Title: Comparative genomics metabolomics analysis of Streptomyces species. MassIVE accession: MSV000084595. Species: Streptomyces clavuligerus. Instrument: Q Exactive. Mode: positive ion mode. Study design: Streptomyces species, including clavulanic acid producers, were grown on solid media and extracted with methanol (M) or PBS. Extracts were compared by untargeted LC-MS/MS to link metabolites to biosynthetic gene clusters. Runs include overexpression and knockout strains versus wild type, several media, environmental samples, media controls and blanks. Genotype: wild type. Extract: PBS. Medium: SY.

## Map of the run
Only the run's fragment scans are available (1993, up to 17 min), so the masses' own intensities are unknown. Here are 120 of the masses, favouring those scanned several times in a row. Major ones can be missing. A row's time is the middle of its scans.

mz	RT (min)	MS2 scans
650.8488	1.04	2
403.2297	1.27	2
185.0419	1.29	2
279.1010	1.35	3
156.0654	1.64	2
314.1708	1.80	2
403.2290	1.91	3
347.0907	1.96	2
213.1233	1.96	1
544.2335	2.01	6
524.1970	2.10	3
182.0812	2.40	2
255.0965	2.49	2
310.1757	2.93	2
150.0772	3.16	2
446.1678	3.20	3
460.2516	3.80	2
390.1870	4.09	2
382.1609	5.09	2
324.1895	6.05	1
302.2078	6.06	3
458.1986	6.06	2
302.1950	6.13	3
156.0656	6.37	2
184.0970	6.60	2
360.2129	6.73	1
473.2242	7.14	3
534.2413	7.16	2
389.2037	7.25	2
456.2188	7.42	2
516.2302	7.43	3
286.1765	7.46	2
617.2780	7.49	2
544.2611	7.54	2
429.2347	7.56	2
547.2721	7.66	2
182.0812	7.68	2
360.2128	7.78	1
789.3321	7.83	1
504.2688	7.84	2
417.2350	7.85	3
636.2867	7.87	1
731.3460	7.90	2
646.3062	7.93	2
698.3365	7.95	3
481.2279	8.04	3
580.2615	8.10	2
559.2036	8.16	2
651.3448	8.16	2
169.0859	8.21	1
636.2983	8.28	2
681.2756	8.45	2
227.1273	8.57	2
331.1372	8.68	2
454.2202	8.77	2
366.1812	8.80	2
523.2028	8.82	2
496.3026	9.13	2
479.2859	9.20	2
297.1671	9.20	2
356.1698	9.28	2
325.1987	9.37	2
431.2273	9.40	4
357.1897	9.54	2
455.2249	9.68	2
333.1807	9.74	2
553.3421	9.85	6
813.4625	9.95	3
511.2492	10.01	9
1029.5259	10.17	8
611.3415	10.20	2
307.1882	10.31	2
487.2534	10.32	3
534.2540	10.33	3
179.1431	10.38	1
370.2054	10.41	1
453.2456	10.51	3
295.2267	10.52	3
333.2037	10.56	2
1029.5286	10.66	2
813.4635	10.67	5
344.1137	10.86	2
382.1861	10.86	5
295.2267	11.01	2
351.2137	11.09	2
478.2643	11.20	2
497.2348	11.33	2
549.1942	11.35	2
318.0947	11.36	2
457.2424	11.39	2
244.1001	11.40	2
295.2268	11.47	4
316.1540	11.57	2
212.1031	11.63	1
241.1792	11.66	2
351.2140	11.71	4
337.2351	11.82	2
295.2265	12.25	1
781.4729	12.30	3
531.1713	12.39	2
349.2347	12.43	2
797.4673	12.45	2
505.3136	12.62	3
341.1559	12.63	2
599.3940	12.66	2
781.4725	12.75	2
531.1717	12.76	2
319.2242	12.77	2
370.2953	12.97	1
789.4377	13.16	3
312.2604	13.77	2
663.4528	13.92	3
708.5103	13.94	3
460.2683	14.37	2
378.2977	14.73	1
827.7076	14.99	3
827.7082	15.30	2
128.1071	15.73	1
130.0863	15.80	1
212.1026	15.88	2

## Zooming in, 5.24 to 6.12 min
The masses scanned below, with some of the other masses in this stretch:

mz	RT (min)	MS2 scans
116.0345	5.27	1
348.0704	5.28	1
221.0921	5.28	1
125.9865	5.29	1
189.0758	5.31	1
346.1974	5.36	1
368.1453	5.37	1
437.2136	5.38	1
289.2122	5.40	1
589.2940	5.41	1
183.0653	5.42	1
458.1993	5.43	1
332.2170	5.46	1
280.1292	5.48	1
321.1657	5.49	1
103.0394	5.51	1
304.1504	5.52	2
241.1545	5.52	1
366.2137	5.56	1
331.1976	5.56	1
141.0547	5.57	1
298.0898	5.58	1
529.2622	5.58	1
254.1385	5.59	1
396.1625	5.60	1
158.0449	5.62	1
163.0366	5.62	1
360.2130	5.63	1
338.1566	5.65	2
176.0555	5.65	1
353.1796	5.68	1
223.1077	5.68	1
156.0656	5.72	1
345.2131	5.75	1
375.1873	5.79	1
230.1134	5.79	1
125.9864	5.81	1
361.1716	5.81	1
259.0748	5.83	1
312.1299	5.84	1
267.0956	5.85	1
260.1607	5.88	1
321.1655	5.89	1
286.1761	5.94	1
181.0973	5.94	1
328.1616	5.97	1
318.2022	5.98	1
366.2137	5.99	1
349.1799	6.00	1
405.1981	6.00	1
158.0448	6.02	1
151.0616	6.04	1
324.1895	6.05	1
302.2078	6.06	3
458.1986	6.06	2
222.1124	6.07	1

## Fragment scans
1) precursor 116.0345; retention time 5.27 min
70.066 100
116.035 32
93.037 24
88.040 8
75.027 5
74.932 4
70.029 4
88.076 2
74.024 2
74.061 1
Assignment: The ion is C4H6NO3+. Possibly formed in the source. Some main peaks are unassigned, so the spectrum may be mixed.

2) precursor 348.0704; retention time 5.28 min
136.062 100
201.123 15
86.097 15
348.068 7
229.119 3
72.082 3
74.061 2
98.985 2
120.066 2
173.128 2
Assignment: Likely 3'-AMP, Nc1ncnc2c1ncn2C1OC(CO)C(OP(=O)(O)O)C1O or a close isomer (C10H14N5O7P, [M+H]+). (p = 0.73). Class: Purine nucleotides.
Fragment ions:
- 348.068 C10H15N5O7P+ (precursor)
- 136.062 C5H6N5+
- 86.097 C5H12N+

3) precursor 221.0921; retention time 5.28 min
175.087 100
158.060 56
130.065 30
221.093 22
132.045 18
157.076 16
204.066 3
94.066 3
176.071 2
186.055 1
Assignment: Likely formula C11H12N2O3 ([M+H]+, ion C11H13N2O3+). (p = 0.97).
Fragment ions:
- 221.093 C11H13N2O3+ (precursor)
- 175.087 C10H11N2O+ (CH2O2 lost)
- 158.060 C10H8NO+ (CH5NO2 lost)
- 157.076 C10H9N2+ (CH2O2 + H2O lost)
- 132.045 C8H6NO+ (C3H7NO2 lost)
- 130.065 C9H8N+ (C2H5NO3 lost)
Candidates for C11H12N2O3 [M+H]+, with the chance of each:
- Oxindolylalanine, NC(CC1C(=O)Nc2ccccc21)C(=O)O, p=0.52
- O=C(O)C1CC2c3ccccc3NOC2N1, p=0.04
- 2-(3-amino-2-oxo-3,4-dihydro-1H-quinolin-4-yl)acetic acid, NC1C(=O)Nc2ccccc2C1CC(=O)O, p=0.04
- O=C(O)C1CC2(O)c3ccccc3NC2N1, p=0.03
- not listed, p=0.37

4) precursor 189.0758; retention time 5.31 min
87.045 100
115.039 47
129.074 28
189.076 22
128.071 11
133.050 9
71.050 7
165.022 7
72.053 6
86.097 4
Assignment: The ion is C8H13O5+. (p = 0.99).
Fragment ions:
- 189.076 C8H13O5+ (precursor)
- 133.050 C5H9O4+ (C3H4O lost)
- 115.039 C5H7O3+ (C3H6O2 lost)
- 87.045 C4H7O2+
- 71.050 C4H7O+

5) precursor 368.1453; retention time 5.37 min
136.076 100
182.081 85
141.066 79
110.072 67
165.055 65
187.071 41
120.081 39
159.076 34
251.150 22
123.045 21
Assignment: Likely formula C16H21N3O7 ([M+H]+, ion C16H22N3O7+). (p = 0.96).
Fragment ions:
- 187.071 C7H11N2O4+
- 182.081 C9H12NO3+
- 165.055 C9H9O3+
- 159.076 C6H11N2O3+
- 141.066 C6H9N2O2+
- 136.076 C8H10NO+
- 123.045 C7H7O2+
- 120.081 C8H10N+
- 110.072 C5H8N3+

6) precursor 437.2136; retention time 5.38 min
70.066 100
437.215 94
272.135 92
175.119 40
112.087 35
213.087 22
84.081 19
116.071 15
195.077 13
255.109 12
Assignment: [M+H]+ of C19H28N6O6; a weak lead is Arg-Asp-Phe, NC(N)=NCCCC(N)C(=O)NC(CC(=O)O)C(=O)NC(Cc1ccccc1)C(=O)O or something close to it. (p = 0.52).
Fragment ions:
- 437.215 C19H29N6O6+ (precursor)
- 272.135 C10H18N5O4+
- 255.109 C10H15N4O4+
- 213.087 C9H13N2O4+
- 195.077 C9H11N2O3+
- 175.119 C6H15N4O2+
- 116.071 C5H10NO2+
- 112.087 C5H10N3+
- 84.081 C5H10N+
- 70.066 C4H8N+
Candidates for C19H28N6O6 [M+H]+, with the chance of each:
- Arg-Asp-Phe, NC(N)=NCCCC(N)C(=O)NC(CC(=O)O)C(=O)NC(Cc1ccccc1)C(=O)O, p=0.35
- not listed, p=0.65

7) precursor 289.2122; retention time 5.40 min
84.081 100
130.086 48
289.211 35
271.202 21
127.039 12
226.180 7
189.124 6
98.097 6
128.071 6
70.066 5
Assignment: Likely formula C14H28N2O4 ([M+H]+, ion C14H29N2O4+). (p = 0.84). Class: Carboxylic acids and derivatives.
Fragment ions:
- 289.211 C14H29N2O4+ (precursor)
- 271.202 C14H27N2O3+ (H2O lost)
- 226.180 C13H24NO2+ (CH5NO2 lost)
- 189.124 C8H17N2O3+
- 130.086 C6H12NO2+
- 128.071 C6H10NO2+
- 127.039 C6H7O3+
- 98.097 C6H12N+
- 84.081 C5H10N+
- 70.066 C4H8N+
Candidates for C14H28N2O4 [M+H]+, with the chance of each:
- CCCCCC(O)CC(=O)NC(CCCCN)C(=O)O (in silico), p=0.13
- CCCCCC(O)CC(=O)NCCCCC(N)C(=O)O (in silico), p=0.03
- not listed, p=0.84

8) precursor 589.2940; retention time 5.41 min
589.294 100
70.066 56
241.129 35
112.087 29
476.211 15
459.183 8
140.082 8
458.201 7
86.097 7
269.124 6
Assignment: Likely formula C23H40N8O10 ([M+H]+, ion C23H41N8O10+). (p = 0.99). Class: Polypeptides.
Fragment ions:
- 589.294 C23H41N8O10+ (precursor)
- 476.211 C17H30N7O9+
- 458.201 C17H28N7O8+
- 269.124 C10H21O8+
- 140.082 C6H10N3O+
- 112.087 C5H10N3+
- 86.097 C5H12N+
- 70.066 C4H8N+

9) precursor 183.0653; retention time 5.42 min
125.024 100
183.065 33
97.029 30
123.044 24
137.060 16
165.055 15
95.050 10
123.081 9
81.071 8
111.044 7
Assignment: The ion is C9H11O4+. (p = 1.00).
Fragment ions:
- 183.065 C9H11O4+ (precursor)
- 165.055 C9H9O3+ (H2O lost)
- 137.060 C8H9O2+ (CH2O2 lost)
- 125.024 C6H5O3+ (C3H6O lost)
- 123.044 C7H7O2+ (C2H4O2 lost)
- 111.044 C6H7O2+ (C3H4O2 lost)
- 97.029 C5H5O2+ (C4H6O2 lost)
- 95.050 C6H7O+ (C3H4O3 lost)
- 81.071 C6H9+

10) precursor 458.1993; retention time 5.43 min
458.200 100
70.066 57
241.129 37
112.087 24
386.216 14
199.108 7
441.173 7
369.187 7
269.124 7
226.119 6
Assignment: Neutral losses: NH3 to 441.173. Low-mass fragments fit 112.087 C5H10N3+. No confident formula. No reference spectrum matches.

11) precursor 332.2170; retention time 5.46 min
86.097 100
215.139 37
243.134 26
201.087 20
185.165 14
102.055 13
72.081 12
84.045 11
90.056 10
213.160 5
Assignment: Likely formula C15H29N3O5 ([M+H]+, ion C15H30N3O5+). (p = 0.96).
Fragment ions:
- 243.134 C11H19N2O4+ (C4H11NO lost)
- 215.139 C10H19N2O3+
- 213.160 C11H21N2O2+
- 201.087 C8H13N2O4+
- 185.165 C10H21N2O+
- 102.055 C4H8NO2+
- 90.056 C3H8NO2+
- 86.097 C5H12N+
- 84.045 C4H6NO+
- 72.081 C4H10N+
Candidates for C15H29N3O5 [M+H]+, with the chance of each:
- Leu-Val-Thr, CC(C)CC(N)C(=O)NC(C(=O)NC(C(=O)O)C(C)O)C(C)C, p=0.06
- Val-Leu-Thr, CC(C)CC(NC(=O)C(N)C(C)C)C(=O)NC(C(=O)O)C(C)O, p=0.05
- Ile-Val-Thr, CCC(C)C(N)C(=O)NC(C(=O)NC(C(=O)O)C(C)O)C(C)C, p=0.04
- not listed, p=0.85

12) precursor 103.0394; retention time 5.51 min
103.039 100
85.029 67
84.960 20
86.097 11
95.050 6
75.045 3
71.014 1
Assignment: Neutral losses: H2O to 85.029. Low-mass fragments fit 85.029 C4H5O2+. No confident formula. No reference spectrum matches.

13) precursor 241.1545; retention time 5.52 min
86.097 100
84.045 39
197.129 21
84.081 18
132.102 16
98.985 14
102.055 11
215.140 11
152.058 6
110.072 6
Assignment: Best ion formula, uncertain: C12H21N2O3+. This ion alone may not settle the call. (p = 0.68).
Fragment ions:
- 215.140 C10H19N2O3+ (C2H2 lost)
- 197.129 C10H17N2O2+ (C2H4O lost)
- 132.102 C6H14NO2+
- 102.055 C4H8NO2+
- 86.097 C5H12N+
- 84.081 C5H10N+
- 84.045 C4H6NO+

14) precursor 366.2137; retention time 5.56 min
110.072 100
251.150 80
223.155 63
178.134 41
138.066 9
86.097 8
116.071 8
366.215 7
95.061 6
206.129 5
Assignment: Likely formula C17H27N5O4 ([M+H]+, ion C17H28N5O4+). (p = 1.00). Class: Carboxylic acids and derivatives.
Fragment ions:
- 366.215 C17H28N5O4+ (precursor)
- 251.150 C12H19N4O2+
- 223.155 C11H19N4O+
- 206.129 C11H16N3O+
- 178.134 C10H16N3+
- 138.066 C6H8N3O+
- 116.071 C5H10NO2+
- 110.072 C5H8N3+
- 95.061 C5H7N2+
- 86.097 C5H12N+
Candidates for C17H27N5O4 [M+H]+, with the chance of each:
- CC(C)CC(NC(=O)C(N)Cc1cnc[nH]1)C(=O)N1CCCC1C(=O)O, p=0.44
- CCC(C)C(NC(=O)C(N)Cc1cnc[nH]1)C(=O)N1CCCC1C(=O)O, p=0.16
- not listed, p=0.40

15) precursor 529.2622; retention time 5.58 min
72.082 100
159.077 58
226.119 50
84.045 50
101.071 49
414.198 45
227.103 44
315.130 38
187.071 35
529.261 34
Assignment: Best ion formula, uncertain: C22H37N6O9+. The call may need more than this one scan. (p = 0.64).
Fragment ions:
- 529.261 C22H37N6O9+ (precursor)
- 315.130 C12H19N4O6+
- 227.103 C10H15N2O4+
- 226.119 C10H16N3O3+
- 187.071 C7H11N2O4+
- 159.077 C6H11N2O3+
- 101.071 C4H9N2O+
- 84.045 C4H6NO+
- 72.082 C4H10N+

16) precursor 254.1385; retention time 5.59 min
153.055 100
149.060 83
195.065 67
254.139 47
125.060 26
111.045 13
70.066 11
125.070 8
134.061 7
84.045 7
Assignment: The ion is C13H20NO4+. (p = 0.99).
Fragment ions:
- 254.139 C13H20NO4+ (precursor)
- 195.065 C10H11O4+ (C3H9N lost)
- 153.055 C8H9O3+
- 149.060 C9H9O2+
- 134.061 C8H8NO+
- 125.060 C7H9O2+
- 111.045 C6H7O2+
- 84.045 C4H6NO+
- 70.066 C4H8N+

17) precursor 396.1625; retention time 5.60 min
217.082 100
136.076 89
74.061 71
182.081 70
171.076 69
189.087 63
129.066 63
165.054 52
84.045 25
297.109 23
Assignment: Best ion formula, uncertain: C17H27NNaO8+. This ion alone may not settle the call.

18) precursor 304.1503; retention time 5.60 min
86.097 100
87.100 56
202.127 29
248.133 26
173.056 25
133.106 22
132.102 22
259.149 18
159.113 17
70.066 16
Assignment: Likely formula C12H21N3O6 ([M+H]+, ion C12H22N3O6+). (p = 0.82).
Fragment ions:
- 173.056 C6H9N2O4+
- 159.113 C7H15N2O2+
- 132.102 C6H14NO2+
- 86.097 C5H12N+
- 70.066 C4H8N+
Candidates for C12H21N3O6 [M+H]+, with the chance of each:
- Gly-Asp-Leu, CC(C)CC(NC(=O)C(CC(=O)O)NC(=O)CN)C(=O)O, p=0.14
- Asp-Gly-Leu, CC(C)CC(NC(=O)CNC(=O)C(N)CC(=O)O)C(=O)O, p=0.12
- Gly-Asp-Ile, CCC(C)C(NC(=O)C(CC(=O)O)NC(=O)CN)C(=O)O, p=0.09
- Asp-Gly-Ile, CCC(C)C(NC(=O)CNC(=O)C(N)CC(=O)O)C(=O)O, p=0.08
- Leu-Gly-Asp, CC(C)CC(N)C(=O)NCC(=O)NC(CC(=O)O)C(=O)O, p=0.05
- not listed, p=0.52

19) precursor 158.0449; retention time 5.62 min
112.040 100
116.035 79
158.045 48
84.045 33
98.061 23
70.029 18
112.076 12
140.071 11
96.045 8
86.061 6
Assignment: The ion is C6H8NO4+. (p = 0.99).
Fragment ions:
- 158.045 C6H8NO4+ (precursor)
- 116.035 C4H6NO3+ (C2H2O lost)
- 112.040 C5H6NO2+ (CH2O2 lost)
- 96.045 C5H6NO+ (CH2O3 lost)
- 86.061 C4H8NO+ (C2O3 lost)
- 84.045 C4H6NO+ (C2H2O3 lost)
- 70.029 C3H4NO+ (C3H4O3 lost)

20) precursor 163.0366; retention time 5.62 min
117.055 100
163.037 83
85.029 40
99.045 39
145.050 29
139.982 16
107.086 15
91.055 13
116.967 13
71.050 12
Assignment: Low-mass fragments fit 99.045 C5H7O2+, 91.055 C7H7+, 85.029 C4H5O2+. No confident formula. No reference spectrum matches.

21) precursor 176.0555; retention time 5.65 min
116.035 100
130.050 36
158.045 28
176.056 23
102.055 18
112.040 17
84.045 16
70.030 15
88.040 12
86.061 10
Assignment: The ion is C6H10NO5+. (p = 1.00). Class: Carboxylic acids and derivatives.
Fragment ions:
- 176.056 C6H10NO5+ (precursor)
- 158.045 C6H8NO4+ (H2O lost)
- 130.050 C5H8NO3+ (CH2O2 lost)
- 116.035 C4H6NO3+ (C2H4O2 lost)
- 112.040 C5H6NO2+ (CH2O2 + H2O lost)
- 102.055 C4H8NO2+ (C2H2O3 lost)
- 88.040 C3H6NO2+ (C3H4O3 lost)
- 86.061 C4H8NO+ (C2H2O4 lost)
- 84.045 C4H6NO+ (C2H4O4 lost)
- 70.030 C3H4NO+

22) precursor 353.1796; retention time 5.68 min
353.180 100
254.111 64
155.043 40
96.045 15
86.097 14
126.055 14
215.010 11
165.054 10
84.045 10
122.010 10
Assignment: Best ion formula, uncertain: C14H26N4NaO5+. (p = 0.83).
Fragment ions:
- 353.180 C14H26N4NaO5+ (precursor)
- 254.111 C9H17N3NaO4+ (C5H9NO lost)
- 165.054 C9H9O3+
- 155.043 C4H8N2NaO3+
- 126.055 C6H8NO2+
- 122.010 C2H4NO5+
- 96.045 C5H6NO+
- 86.097 C5H12N+
- 84.045 C4H6NO+

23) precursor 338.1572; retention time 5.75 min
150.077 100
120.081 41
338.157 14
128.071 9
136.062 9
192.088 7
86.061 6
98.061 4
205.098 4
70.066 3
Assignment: Likely formula C13H19N7O4 ([M+H]+, ion C13H20N7O4+). (p = 0.79). Class: Purine nucleosides.
Fragment ions:
- 338.157 C13H20N7O4+ (precursor)
- 192.088 C8H10N5O+
- 150.077 C6H8N5+
- 136.062 C5H6N5+
- 128.071 C6H10NO2+
- 120.081 C8H10N+
- 98.061 C5H8NO+
- 86.061 C4H8NO+

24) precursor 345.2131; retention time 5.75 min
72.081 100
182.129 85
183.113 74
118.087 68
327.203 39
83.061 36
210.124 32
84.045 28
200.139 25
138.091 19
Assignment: [M+H]+ of C15H28N4O5; a weak lead is Gln-Val-Val, CC(C)C(NC(=O)C(NC(=O)C(N)CCC(N)=O)C(C)C)C(=O)O or something close to it. (p = 0.51). Class: Polypeptides.
Fragment ions:
- 327.203 C15H27N4O4+ (H2O lost)
- 210.124 C10H16N3O2+
- 200.139 C9H18N3O2+
- 183.113 C9H15N2O2+
- 182.129 C9H16N3O+
- 138.091 C8H12NO+
- 118.087 C5H12NO2+
- 84.045 C4H6NO+
- 83.061 C4H7N2+
- 72.081 C4H10N+
Candidates for C15H28N4O5 [M+H]+, with the chance of each:
- Gln-Val-Val, CC(C)C(NC(=O)C(NC(=O)C(N)CCC(N)=O)C(C)C)C(=O)O, p=0.39
- not listed, p=0.61

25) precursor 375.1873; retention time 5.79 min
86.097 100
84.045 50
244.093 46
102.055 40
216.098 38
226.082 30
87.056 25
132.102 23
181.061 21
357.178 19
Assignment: Likely formula C15H26N4O7 ([M+H]+, ion C15H27N4O7+). (p = 0.97).
Fragment ions:
- 357.178 C15H25N4O6+ (H2O lost)
- 244.093 C9H14N3O5+
- 226.082 C9H12N3O4+
- 216.098 C8H14N3O4+
- 181.061 C8H9N2O3+
- 132.102 C6H14NO2+
- 102.055 C4H8NO2+
- 87.056 C3H7N2O+
- 86.097 C5H12N+
- 84.045 C4H6NO+
Candidates for C15H26N4O7 [M+H]+, with the chance of each:
- Asn-Glu-Ile, CCC(C)C(NC(=O)C(CCC(=O)O)NC(=O)C(N)CC(N)=O)C(=O)O, p=0.09
- Asn-Glu-Leu, CC(C)CC(NC(=O)C(CCC(=O)O)NC(=O)C(N)CC(N)=O)C(=O)O, p=0.06
- not listed, p=0.85

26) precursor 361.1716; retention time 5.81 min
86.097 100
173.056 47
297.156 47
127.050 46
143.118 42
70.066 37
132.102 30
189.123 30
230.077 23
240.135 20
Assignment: Likely formula C14H24N4O7 ([M+H]+, ion C14H25N4O7+). (p = 0.95). Class: Polypeptides.
Fragment ions:
- 297.156 C13H21N4O4+ (CH2O2 + H2O lost)
- 240.135 C11H18N3O3+
- 230.077 C8H12N3O5+
- 189.123 C8H17N2O3+
- 173.056 C6H9N2O4+
- 143.118 C7H15N2O+
- 132.102 C6H14NO2+
- 127.050 C5H7N2O2+
- 86.097 C5H12N+
- 70.066 C4H8N+

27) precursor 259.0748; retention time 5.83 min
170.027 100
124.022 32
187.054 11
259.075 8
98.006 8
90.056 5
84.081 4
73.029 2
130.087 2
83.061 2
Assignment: Best ion formula, uncertain: C10H15N2O4S+. (p = 0.76). Class: Carboxylic acids and derivatives.
Fragment ions:
- 259.075 C10H15N2O4S+ (precursor)
- 187.054 C7H11N2O2S+ (C3H4O2 lost)
- 170.027 C7H8NO2S+ (C3H7NO2 lost)
- 124.022 C6H6NS+
- 98.006 C4H4NS+
- 90.056 C3H8NO2+
Candidates for C10H14N2O4S [M+H]+, with the chance of each:
- Northienamycin, NCCSC1=C(C(=O)O)N2C(=O)C(CO)C2C1, p=0.18
- not listed, p=0.82

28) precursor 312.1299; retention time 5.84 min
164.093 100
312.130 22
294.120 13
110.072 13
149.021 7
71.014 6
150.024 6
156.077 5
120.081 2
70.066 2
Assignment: Neutral losses: H2O to 294.120. Tentative formulas, best first: C12H18N5O5+ 0.83. If right, neutral C12H17N5O5, [M+H]+. If C12H18N5O5+: assigned product ions: 294.120 C12H16N5O4+, 164.093 C7H10N5+, 156.077 C6H10N3O2+, 110.072 C5H8N3+, 71.014 C3H3O2+. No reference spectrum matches.

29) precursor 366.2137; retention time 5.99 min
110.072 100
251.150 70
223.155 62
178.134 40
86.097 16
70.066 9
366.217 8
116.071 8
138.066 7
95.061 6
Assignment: Likely formula C17H27N5O4 ([M+H]+, ion C17H28N5O4+). (p = 1.00). Class: Carboxylic acids and derivatives.
Fragment ions:
- 366.217 C17H28N5O4+ (precursor)
- 251.150 C12H19N4O2+
- 223.155 C11H19N4O+
- 178.134 C10H16N3+
- 138.066 C6H8N3O+
- 116.071 C5H10NO2+
- 110.072 C5H8N3+
- 95.061 C5H7N2+
- 86.097 C5H12N+
- 70.066 C4H8N+
Candidates for C17H27N5O4 [M+H]+, with the chance of each:
- CCC(C)C(NC(=O)C(N)Cc1cnc[nH]1)C(=O)N1CCCC1C(=O)O, p=0.17
- CC(C)CC(NC(=O)C(N)Cc1cnc[nH]1)C(=O)N1CCCC1C(=O)O, p=0.16
- not listed, p=0.67

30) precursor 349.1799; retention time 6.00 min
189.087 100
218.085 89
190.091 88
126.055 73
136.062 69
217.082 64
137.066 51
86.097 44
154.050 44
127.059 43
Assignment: Low-mass fragments fit 136.062 C5H6N5+, 126.055 C6H8NO2+, 86.097 C5H12N+. Commonly read as 136.062 (protonated adenine), 86.097 (leucine or isoleucine immonium), though other structures fit. No confident formula. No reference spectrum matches.

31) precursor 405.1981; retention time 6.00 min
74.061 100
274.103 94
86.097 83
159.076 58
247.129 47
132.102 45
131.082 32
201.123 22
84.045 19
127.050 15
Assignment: Best ion formula, uncertain: C16H29N4O8+. The call may need more than this one scan. (p = 0.72).
Fragment ions:
- 274.103 C10H16N3O6+
- 247.129 C10H19N2O5+
- 201.123 C9H17N2O3+
- 159.076 C6H11N2O3+
- 132.102 C6H14NO2+
- 131.082 C5H11N2O2+
- 127.050 C5H7N2O2+
- 86.097 C5H12N+
- 84.045 C4H6NO+
- 74.061 C3H8NO+

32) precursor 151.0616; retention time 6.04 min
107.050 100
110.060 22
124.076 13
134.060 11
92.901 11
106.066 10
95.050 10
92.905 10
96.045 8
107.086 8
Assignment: Best ion formula, uncertain: C6H7N4O+. Some main peaks are unassigned, so the spectrum may be mixed.

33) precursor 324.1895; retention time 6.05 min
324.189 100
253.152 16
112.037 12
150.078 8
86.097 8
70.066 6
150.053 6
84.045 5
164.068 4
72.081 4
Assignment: Likely formula C14H27N3O4 ([M+Na]+, ion C14H27N3NaO4+). This ion alone may not settle the call. (p = 0.92).
Fragment ions:
- 324.189 C14H27N3NaO4+ (precursor)
- 164.068 C7H11NNaO2+
- 150.053 C6H9NNaO2+
- 112.037 C3H7NNaO2+
- 86.097 C5H12N+
- 84.045 C4H6NO+
- 72.081 C4H10N+
- 70.066 C4H8N+

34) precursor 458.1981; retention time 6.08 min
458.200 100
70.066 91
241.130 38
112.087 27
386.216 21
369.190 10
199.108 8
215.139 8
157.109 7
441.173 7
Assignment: Low-mass fragments fit 157.109 C6H13N4O+, 112.087 C5H10N3+. No confident formula. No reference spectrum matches.

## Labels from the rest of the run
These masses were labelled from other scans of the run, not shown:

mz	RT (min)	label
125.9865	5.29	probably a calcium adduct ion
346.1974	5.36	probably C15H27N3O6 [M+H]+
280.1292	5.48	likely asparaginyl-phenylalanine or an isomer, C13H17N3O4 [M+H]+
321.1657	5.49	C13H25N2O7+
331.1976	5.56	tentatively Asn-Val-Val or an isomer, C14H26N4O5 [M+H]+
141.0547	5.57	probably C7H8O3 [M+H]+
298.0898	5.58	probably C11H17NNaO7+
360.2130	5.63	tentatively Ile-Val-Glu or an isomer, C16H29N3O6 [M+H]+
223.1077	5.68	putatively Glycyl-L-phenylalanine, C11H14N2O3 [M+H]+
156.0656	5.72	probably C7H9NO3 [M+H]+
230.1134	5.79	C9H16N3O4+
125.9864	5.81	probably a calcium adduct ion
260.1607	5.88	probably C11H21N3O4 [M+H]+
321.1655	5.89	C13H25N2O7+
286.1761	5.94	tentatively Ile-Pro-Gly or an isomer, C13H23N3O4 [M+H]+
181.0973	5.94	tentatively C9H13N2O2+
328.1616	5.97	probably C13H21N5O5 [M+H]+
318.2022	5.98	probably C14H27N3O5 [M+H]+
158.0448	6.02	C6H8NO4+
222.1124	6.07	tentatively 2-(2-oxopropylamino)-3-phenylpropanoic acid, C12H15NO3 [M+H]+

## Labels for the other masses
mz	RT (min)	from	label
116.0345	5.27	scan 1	probably C4H6NO3+ (the spectrum may be mixed)
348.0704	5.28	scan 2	likely 3'-AMP or an isomer, C10H14N5O7P [M+H]+
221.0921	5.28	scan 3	probably C11H12N2O3 [M+H]+
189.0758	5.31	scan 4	C8H13O5+
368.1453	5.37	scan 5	probably C16H21N3O7 [M+H]+
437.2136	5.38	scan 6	tentatively Arg-Asp-Phe or an isomer, C19H28N6O6 [M+H]+
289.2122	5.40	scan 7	probably C14H28N2O4 [M+H]+
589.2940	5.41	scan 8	probably C23H40N8O10 [M+H]+
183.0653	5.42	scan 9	C9H11O4+
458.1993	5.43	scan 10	no label
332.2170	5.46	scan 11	probably C15H29N3O5 [M+H]+
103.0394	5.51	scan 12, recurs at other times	no label (perhaps background, or a peak's tail)
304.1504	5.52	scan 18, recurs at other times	probably C12H21N3O6 [M+H]+ (perhaps background, or a peak's tail)
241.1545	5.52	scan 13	tentatively C12H21N2O3+
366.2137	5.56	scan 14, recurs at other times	probably C17H27N5O4 [M+H]+ (perhaps background, or a peak's tail)
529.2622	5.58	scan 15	tentatively C22H37N6O9+
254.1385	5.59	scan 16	C13H20NO4+
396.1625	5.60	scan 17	tentatively C17H27NNaO8+
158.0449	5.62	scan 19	C6H8NO4+
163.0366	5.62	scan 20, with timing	probably [M+Na]+ of the molecule that gives 141.0547 (C7H8O3)
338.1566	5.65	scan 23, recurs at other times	probably C13H19N7O4 [M+H]+ (perhaps background, or a peak's tail)
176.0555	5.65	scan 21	C6H10NO5+
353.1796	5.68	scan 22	tentatively C14H26N4NaO5+
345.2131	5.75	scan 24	tentatively Gln-Val-Val or an isomer, C15H28N4O5 [M+H]+
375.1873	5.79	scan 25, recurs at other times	probably C15H26N4O7 [M+H]+ (perhaps background, or a peak's tail)
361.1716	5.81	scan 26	probably C14H24N4O7 [M+H]+
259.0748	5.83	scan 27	tentatively C10H15N2O4S+
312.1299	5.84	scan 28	no label
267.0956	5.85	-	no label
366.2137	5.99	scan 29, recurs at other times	probably C17H27N5O4 [M+H]+ (perhaps background, or a peak's tail)
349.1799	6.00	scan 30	no label
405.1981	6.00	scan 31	tentatively C16H29N4O8+
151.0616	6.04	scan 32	tentatively C6H7N4O+ (the spectrum may be mixed)
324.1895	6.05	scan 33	probably C14H27N3O4 [M+Na]+
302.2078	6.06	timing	probably [M+H]+ of the molecule that gives 324.1895 (C14H27N3O4)
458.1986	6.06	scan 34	no label

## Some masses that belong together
- At 5.57 min, 2 masses probably come from one molecule, C7H8O3: 141.0547 [M+H]+ and 163.0366 [M+Na]+.
- At 6.05 min, 2 masses probably come from one molecule, C14H27N3O4: 324.1895 [M+Na]+ and 302.2078 [M+H]+.